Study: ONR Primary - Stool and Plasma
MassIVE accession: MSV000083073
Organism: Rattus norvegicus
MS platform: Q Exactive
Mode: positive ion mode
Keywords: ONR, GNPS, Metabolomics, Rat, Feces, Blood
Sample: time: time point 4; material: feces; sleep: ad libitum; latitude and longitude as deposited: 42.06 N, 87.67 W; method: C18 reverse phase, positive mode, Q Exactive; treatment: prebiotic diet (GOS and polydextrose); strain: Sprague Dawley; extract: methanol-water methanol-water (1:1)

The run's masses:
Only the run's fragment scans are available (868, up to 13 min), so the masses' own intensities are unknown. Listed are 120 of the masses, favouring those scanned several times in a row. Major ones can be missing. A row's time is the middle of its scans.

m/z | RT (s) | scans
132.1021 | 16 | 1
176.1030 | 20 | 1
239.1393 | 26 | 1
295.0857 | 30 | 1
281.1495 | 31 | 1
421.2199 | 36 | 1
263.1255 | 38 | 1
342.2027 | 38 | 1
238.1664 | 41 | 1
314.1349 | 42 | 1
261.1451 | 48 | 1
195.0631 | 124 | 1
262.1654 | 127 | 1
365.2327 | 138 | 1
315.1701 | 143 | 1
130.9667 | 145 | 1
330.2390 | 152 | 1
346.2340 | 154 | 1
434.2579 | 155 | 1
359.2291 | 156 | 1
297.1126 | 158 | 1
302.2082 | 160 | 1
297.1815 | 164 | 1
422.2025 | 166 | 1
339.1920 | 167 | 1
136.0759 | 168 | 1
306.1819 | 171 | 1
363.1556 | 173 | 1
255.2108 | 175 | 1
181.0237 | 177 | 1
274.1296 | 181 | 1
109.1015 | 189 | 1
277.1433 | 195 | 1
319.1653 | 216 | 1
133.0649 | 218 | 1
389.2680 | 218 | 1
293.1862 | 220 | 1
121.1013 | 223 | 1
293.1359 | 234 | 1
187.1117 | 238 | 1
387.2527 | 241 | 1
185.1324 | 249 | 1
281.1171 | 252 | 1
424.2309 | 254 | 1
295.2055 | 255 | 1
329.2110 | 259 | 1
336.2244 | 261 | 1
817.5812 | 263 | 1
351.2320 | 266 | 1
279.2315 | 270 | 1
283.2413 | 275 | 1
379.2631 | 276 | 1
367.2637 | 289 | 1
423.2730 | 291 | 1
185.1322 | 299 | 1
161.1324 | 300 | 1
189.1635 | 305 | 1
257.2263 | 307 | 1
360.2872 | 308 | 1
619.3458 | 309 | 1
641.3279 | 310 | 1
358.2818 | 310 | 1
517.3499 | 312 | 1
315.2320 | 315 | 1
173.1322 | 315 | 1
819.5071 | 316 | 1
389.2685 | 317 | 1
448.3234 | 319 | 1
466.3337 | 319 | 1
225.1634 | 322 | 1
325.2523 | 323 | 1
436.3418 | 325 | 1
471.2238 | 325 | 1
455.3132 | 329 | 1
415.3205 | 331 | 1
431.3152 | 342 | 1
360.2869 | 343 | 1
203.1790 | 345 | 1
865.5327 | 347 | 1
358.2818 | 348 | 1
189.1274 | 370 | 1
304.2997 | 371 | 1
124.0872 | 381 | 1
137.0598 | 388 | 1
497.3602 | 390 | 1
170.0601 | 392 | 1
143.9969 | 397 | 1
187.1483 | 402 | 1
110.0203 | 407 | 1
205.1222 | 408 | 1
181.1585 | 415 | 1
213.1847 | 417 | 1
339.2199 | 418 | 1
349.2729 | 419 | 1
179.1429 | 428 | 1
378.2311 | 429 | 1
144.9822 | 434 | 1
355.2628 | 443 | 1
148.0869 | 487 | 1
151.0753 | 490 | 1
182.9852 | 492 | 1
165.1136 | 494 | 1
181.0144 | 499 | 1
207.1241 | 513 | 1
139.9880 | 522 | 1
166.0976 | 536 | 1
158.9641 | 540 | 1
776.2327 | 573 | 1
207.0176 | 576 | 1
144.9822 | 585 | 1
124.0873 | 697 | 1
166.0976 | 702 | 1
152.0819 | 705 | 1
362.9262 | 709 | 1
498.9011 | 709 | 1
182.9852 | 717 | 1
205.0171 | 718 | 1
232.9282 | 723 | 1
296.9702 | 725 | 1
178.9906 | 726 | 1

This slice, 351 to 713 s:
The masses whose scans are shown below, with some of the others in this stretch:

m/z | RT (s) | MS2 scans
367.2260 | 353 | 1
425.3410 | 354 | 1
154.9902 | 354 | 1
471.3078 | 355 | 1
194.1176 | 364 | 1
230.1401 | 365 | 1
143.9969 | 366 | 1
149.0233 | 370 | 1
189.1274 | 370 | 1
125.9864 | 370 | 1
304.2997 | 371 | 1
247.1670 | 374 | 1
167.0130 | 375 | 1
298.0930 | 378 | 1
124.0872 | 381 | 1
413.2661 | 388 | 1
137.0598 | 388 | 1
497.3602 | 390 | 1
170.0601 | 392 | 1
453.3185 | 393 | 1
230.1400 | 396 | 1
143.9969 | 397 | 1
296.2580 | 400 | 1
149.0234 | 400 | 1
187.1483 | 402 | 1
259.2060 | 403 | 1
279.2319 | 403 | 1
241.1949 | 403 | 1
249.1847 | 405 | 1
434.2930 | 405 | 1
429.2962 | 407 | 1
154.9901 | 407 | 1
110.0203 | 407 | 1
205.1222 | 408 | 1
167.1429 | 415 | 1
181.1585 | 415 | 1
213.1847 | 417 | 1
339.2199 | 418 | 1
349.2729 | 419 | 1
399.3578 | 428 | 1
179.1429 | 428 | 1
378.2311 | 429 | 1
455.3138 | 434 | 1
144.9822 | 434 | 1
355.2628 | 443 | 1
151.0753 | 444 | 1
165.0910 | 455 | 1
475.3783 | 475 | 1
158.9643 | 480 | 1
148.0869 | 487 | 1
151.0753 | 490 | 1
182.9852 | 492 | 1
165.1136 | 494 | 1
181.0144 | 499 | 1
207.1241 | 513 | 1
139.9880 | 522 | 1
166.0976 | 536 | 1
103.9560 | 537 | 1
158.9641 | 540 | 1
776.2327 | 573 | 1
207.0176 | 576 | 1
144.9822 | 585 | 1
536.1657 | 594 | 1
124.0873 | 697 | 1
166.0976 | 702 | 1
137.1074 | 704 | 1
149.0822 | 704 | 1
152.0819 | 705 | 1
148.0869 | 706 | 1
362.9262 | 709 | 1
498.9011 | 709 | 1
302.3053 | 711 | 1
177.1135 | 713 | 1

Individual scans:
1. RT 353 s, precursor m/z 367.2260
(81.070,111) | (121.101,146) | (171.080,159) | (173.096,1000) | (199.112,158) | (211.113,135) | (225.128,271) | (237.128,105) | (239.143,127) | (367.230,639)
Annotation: Tentative formulas, best first: C24H31O3+ 0.85. Under C24H31O3+: assigned product ions: 239.143 C17H19O+, 237.128 C17H17O+, 225.128 C16H17O+, 211.113 C15H15O+, 199.112 C14H15O+, 173.096 C12H13O+, 171.080 C12H11O+, 121.101 C9H13+, 81.070 C6H9+.

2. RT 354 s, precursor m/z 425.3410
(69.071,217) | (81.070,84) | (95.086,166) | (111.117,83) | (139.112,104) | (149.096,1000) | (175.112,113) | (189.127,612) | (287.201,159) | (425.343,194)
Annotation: Tentatively alpha-Tocotrienol, CC(C)=CCCC(C)=CCCC(C)=CCCC1(C)CCc2c(C)c(O)c(C)c(C)c2O1 (C29H44O2, [M+H]+). Confidence 0.62.
Peaks: 69.071 C5H9+ | 81.070 C6H9+ | 95.086 C7H11+ | 111.117 C8H15+ | 139.112 C9H15O+ | 149.096 C10H13O+ | 175.112 C12H15O+ | 189.127 C13H17O+ | 287.201 C19H27O2+ | 425.343 C29H45O2+ precursor
Structure candidates for C29H44O2 [M+H]+, most likely first: alpha-Tocotrienol, CC(C)=CCCC(C)=CCCC(C)=CCCC1(C)CCc2c(C)c(O)c(C)c(C)c2O1: 0.62 | other: 0.38

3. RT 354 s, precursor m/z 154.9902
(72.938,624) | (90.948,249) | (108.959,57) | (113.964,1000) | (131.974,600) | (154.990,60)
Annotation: Likely inorganic or metal-containing ion. Confidence 0.80.

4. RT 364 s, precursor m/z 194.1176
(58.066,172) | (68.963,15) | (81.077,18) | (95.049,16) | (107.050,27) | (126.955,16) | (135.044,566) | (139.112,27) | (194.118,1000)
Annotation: Tentatively (4-carboxyphenyl)methyl-trimethylazanium, C[N+](C)(C)Cc1ccc(C(=O)O)cc1 (C11H16NO2, [M]+). Confidence 0.57.
Peaks: 58.066 C3H8N+ | 107.050 C7H7O+ (loss of C4H9NO) | 135.044 C8H7O2+ (loss of C3H9N) | 139.112 C9H15O+ (loss of C2HNO) | 194.118 C11H16NO2+ precursor
Structure candidates for C11H16NO2 [M]+, most likely first: (4-carboxyphenyl)methyl-trimethylazanium, C[N+](C)(C)Cc1ccc(C(=O)O)cc1: 0.57 | (3-carboxyphenyl)methyl-trimethylazanium, C[N+](C)(C)Cc1cccc(C(=O)O)c1: 0.06 | other: 0.37

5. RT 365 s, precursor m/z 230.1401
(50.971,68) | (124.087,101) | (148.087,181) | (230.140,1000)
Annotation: Tentative composition C12H16N5+. Confidence 0.72.
Peaks: 124.087 C6H10N3+ | 148.087 C8H10N3+ (loss of C4H6N2) | 230.140 C12H16N5+ precursor

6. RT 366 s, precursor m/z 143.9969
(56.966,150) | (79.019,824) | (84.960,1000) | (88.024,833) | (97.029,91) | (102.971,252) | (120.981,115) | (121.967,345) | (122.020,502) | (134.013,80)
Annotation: By mass alone: 97.029 C5H5O2+, 79.019 C5H3O+.

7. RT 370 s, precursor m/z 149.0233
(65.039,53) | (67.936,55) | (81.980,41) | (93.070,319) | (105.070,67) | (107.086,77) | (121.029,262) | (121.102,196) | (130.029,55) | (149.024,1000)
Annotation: Ion formula C8H5O3+; adduct and structure open.

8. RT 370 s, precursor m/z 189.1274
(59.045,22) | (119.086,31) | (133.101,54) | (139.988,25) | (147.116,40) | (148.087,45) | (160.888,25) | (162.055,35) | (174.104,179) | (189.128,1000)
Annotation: Tentative composition C13H17O+. Confidence 0.81.
Peaks: 119.086 C9H11+ (loss of C4H6O) | 133.101 C10H13+ (loss of C3H4O) | 147.116 C11H15+ (loss of C2H2O) | 174.104 C12H14O+• | 189.128 C13H17O+ precursor

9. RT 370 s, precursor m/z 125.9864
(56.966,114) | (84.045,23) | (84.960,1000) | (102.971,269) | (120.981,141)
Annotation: Reads as calcium adduct ion (CaC3H4NO2+). Confidence 0.65.

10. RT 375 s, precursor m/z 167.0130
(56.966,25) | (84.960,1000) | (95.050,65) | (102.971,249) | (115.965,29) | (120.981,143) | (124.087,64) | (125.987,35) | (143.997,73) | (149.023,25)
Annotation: Likely inorganic or metal-containing ion. Confidence 0.80.

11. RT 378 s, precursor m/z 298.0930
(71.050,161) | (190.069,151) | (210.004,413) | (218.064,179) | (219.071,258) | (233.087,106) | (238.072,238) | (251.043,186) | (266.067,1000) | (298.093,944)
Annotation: C14H20NO2S2+; most likely C14H19NO2S2 as [M+H]+. No structure assigned. Confidence 0.85.
Peaks: 71.050 C4H7O+ | 190.069 C11H12NS+ | 210.004 C9H8NOS2+ (loss of C5H12O) | 218.064 C12H12NOS+ | 219.071 C12H13NOS+• | 233.087 C13H15NOS+• | 238.072 C12H16NS2+ (loss of C2H4O2) | 251.043 C12H13NOS2+• | 266.067 C13H16NOS2+ (loss of CH4O) | 298.093 C14H20NO2S2+ precursor

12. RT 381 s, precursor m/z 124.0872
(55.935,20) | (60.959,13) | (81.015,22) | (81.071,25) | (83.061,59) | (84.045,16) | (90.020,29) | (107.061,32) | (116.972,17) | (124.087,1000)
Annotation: Tentative composition C6H10N3+.

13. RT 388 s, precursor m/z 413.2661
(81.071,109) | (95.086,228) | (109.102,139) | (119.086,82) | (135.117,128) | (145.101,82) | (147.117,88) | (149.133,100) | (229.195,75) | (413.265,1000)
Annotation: Tentative composition C24H38NaO4+. Confidence 0.75.
Peaks: 81.071 C6H9+ | 95.086 C7H11+ | 109.102 C8H13+ | 119.086 C9H11+ | 135.117 C10H15+ | 145.101 C11H13+ | 147.117 C11H15+ | 149.133 C11H17+ | 229.195 C17H25+ | 413.265 C24H38NaO4+ precursor

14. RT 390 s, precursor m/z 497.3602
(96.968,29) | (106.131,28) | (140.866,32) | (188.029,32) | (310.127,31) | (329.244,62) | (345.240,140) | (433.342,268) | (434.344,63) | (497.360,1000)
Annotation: Tentative composition C30H50NaO4+. A better scan would help confirm this.

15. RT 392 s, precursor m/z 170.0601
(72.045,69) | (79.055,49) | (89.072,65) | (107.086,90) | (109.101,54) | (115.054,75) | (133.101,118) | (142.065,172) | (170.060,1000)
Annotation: Tentative composition C11H8NO+.

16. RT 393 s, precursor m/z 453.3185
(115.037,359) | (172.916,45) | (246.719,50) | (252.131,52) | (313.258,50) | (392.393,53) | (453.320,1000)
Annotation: C24H46NaO6+; most likely C24H46O6 as [M+Na]+. No structure assigned. Confidence 0.70.
Peaks: 115.037 C3H8NaO3+ | 453.320 C24H46NaO6+ precursor
Structure candidates for C24H46O6 [M+Na]+, most likely first: Sorbitan stearate, CCCCCCCCCCCCCCCCCC(=O)OCC(O)C1OCC(O)C1O: 0.15 | other: 0.85

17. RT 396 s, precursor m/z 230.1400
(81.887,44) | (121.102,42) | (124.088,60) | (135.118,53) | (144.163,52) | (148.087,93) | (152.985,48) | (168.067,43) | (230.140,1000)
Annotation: Ion formula C12H16N5+; adduct and structure open. A better scan would help confirm this. Confidence 0.98.
Peaks: 121.102 C9H13+ | 124.088 C6H10N3+ | 148.087 C8H10N3+ (loss of C4H6N2) | 230.140 C12H16N5+ precursor

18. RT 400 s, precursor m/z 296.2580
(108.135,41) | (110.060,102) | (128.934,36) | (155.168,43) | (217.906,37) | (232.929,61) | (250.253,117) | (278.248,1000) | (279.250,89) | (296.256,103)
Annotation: C18H34NO2+; most likely C18H33NO2 as [M+H]+. No structure assigned. Confidence 0.82.
Peaks: 110.060 C6H8NO+ | 250.253 C17H32N+ (loss of CH2O2) | 278.248 C18H32NO+ (loss of H2O) | 296.256 C18H34NO2+ precursor

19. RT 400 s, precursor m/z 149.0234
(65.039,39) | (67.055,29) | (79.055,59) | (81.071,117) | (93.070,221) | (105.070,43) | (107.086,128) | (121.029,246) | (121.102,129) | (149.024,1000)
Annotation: Ion formula C8H5O3+; adduct and structure open.

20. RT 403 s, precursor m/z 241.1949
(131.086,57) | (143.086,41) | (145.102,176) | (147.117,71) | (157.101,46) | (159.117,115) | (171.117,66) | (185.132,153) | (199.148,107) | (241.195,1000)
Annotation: C18H25+; most likely C18H28O2 as [M+H-2H2O]+. No structure assigned. Confidence 0.77.
Peaks: 131.086 C10H11+ | 143.086 C11H11+ (loss of C7H14) | 145.102 C11H13+ (loss of C7H12) | 147.117 C11H15+ (loss of C7H10) | 157.101 C12H13+ (loss of C6H12) | 159.117 C12H15+ (loss of C6H10) | 171.117 C13H15+ (loss of C5H10) | 199.148 C15H19+ (loss of C3H6) | 241.195 C18H25+ precursor
Structure candidates, most likely first: 19 norandrosterone, CC12CCC3C4CCC(O)CC4CCC3C1CCC2=O as [M+H-2H2O]+: 0.12 | CC1=C2CCC3C4=C(CCC3C2CC1)CC(O)CC4 as [M+H-H2O]+: 0.08 | CC12CCC3C4=C(CCCC4)CCC3C1CCC2=O as [M+H-H2O]+: 0.03 | other: 0.77

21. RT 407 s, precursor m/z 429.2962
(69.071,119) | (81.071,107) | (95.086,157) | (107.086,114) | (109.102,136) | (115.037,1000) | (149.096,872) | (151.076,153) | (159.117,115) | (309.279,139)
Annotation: Tentative formulas, best first: C25H42NaO4+ 0.21. By mass alone: 159.117 C12H15+, 109.102 C8H13+, 107.086 C8H11+, 95.086 C7H11+.

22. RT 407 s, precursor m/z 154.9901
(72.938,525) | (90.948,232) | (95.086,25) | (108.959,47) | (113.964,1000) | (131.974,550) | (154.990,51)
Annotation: Likely inorganic or metal-containing ion. Confidence 0.80.

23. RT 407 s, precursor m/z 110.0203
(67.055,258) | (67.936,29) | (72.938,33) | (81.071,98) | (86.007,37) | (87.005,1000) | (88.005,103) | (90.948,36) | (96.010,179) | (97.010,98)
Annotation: Not annotated.

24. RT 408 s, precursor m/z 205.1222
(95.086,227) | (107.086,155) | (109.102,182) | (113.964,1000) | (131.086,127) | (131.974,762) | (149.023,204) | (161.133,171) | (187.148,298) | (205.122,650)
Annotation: Tentative composition C13H17O2+. Some main peaks are unassigned, so the spectrum may be mixed.

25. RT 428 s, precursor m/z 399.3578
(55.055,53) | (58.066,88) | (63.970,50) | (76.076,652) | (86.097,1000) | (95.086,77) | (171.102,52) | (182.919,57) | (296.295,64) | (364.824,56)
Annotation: C23H47N2O3+; most likely C23H46N2O3 as [M+H]+. No structure assigned. Confidence 0.91. Likely class: Carboxylic acids and derivatives.
Peaks: 55.055 C4H7+ | 58.066 C3H8N+ | 76.076 C3H10NO+ | 86.097 C5H12N+ | 95.086 C7H11+ | 171.102 C9H15O3+ | 296.295 C19H38NO+

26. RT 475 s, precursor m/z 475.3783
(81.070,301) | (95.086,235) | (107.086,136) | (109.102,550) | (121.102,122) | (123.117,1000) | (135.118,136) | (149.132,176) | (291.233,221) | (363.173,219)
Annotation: Ion formula C30H51O4+; adduct and structure open. Confidence 0.98.
Peaks: 81.070 C6H9+ | 95.086 C7H11+ | 107.086 C8H11+ | 109.102 C8H13+ | 121.102 C9H13+ | 123.117 C9H15+ | 135.118 C10H15+ | 149.132 C11H17+ | 291.233 C19H31O2+

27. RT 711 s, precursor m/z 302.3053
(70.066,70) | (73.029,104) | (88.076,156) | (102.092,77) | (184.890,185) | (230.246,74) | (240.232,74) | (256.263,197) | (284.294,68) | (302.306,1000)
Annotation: Ion formula C18H40NO2+; adduct and structure open. Confidence 1.00. Likely class: Fatty Acyls.
Peaks: 73.029 C3H5O2+ | 240.232 C15H30NO+ | 256.263 C16H34NO+ (loss of C2H6O) | 302.306 C18H40NO2+ precursor

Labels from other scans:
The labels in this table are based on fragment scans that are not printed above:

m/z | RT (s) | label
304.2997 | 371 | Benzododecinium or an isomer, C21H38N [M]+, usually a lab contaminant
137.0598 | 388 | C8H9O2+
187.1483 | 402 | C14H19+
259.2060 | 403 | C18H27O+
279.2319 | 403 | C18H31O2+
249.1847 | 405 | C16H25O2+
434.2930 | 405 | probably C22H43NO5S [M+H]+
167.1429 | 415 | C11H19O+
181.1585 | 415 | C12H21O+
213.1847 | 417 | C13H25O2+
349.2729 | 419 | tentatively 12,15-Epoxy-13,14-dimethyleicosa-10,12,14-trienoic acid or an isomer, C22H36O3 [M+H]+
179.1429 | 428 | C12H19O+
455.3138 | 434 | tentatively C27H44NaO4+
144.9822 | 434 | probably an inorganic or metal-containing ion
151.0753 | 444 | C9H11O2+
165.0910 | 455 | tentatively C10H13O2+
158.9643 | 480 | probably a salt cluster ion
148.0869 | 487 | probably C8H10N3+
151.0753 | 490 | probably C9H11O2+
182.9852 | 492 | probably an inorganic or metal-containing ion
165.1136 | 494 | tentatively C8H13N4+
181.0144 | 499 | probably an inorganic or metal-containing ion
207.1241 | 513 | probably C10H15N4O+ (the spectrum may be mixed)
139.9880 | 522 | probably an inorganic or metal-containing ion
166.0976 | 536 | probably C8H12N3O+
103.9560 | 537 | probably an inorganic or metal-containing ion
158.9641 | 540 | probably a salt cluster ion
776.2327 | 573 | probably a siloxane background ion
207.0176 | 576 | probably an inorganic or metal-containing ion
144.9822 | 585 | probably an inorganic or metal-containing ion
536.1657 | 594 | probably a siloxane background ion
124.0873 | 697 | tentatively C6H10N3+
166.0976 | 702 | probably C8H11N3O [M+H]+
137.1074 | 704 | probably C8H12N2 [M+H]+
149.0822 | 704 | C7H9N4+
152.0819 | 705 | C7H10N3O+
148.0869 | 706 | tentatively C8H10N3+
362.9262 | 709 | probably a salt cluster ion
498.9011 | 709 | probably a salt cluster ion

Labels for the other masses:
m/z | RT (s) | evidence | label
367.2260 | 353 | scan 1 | unassigned
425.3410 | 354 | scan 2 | tentatively alpha-Tocotrienol, C29H44O2 [M+H]+
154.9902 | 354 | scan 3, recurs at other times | probably an inorganic or metal-containing ion (perhaps background, or a peak's tail)
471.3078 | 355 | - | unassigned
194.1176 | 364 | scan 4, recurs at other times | tentatively (4-carboxyphenyl)methyl-trimethylazanium, C11H16NO2 [M]+, usually a lab contaminant (perhaps background, or a peak's tail)
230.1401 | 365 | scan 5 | tentatively C12H16N5+
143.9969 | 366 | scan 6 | unassigned
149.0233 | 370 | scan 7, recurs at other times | probably C8H5O3+ (perhaps background, or a peak's tail)
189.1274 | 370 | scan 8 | tentatively C13H17O+
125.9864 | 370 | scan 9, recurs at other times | probably a calcium adduct ion (perhaps background, or a peak's tail)
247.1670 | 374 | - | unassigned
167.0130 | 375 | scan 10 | probably an inorganic or metal-containing ion
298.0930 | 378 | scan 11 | probably C14H19NO2S2 [M+H]+
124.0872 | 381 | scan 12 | tentatively C6H10N3+
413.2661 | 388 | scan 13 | tentatively C24H38NaO4+
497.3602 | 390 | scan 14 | tentatively C30H50NaO4+
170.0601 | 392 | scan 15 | tentatively C11H8NO+
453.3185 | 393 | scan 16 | probably C24H46O6 [M+Na]+
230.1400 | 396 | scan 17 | probably C12H16N5+
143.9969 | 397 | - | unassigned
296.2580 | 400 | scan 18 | probably C18H33NO2 [M+H]+
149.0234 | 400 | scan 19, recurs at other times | probably C8H5O3+ (perhaps background, or a peak's tail)
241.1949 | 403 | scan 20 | probably C18H28O2 [M+H-2H2O]+
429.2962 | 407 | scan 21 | unassigned
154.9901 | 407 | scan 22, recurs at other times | probably an inorganic or metal-containing ion (perhaps background, or a peak's tail)
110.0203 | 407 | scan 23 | unassigned
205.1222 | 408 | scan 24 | tentatively C13H17O2+ (the spectrum may be mixed)
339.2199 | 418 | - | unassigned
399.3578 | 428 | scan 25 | probably C23H46N2O3 [M+H]+
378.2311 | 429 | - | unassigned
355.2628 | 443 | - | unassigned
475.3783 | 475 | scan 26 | C30H51O4+
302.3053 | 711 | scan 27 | C18H40NO2+
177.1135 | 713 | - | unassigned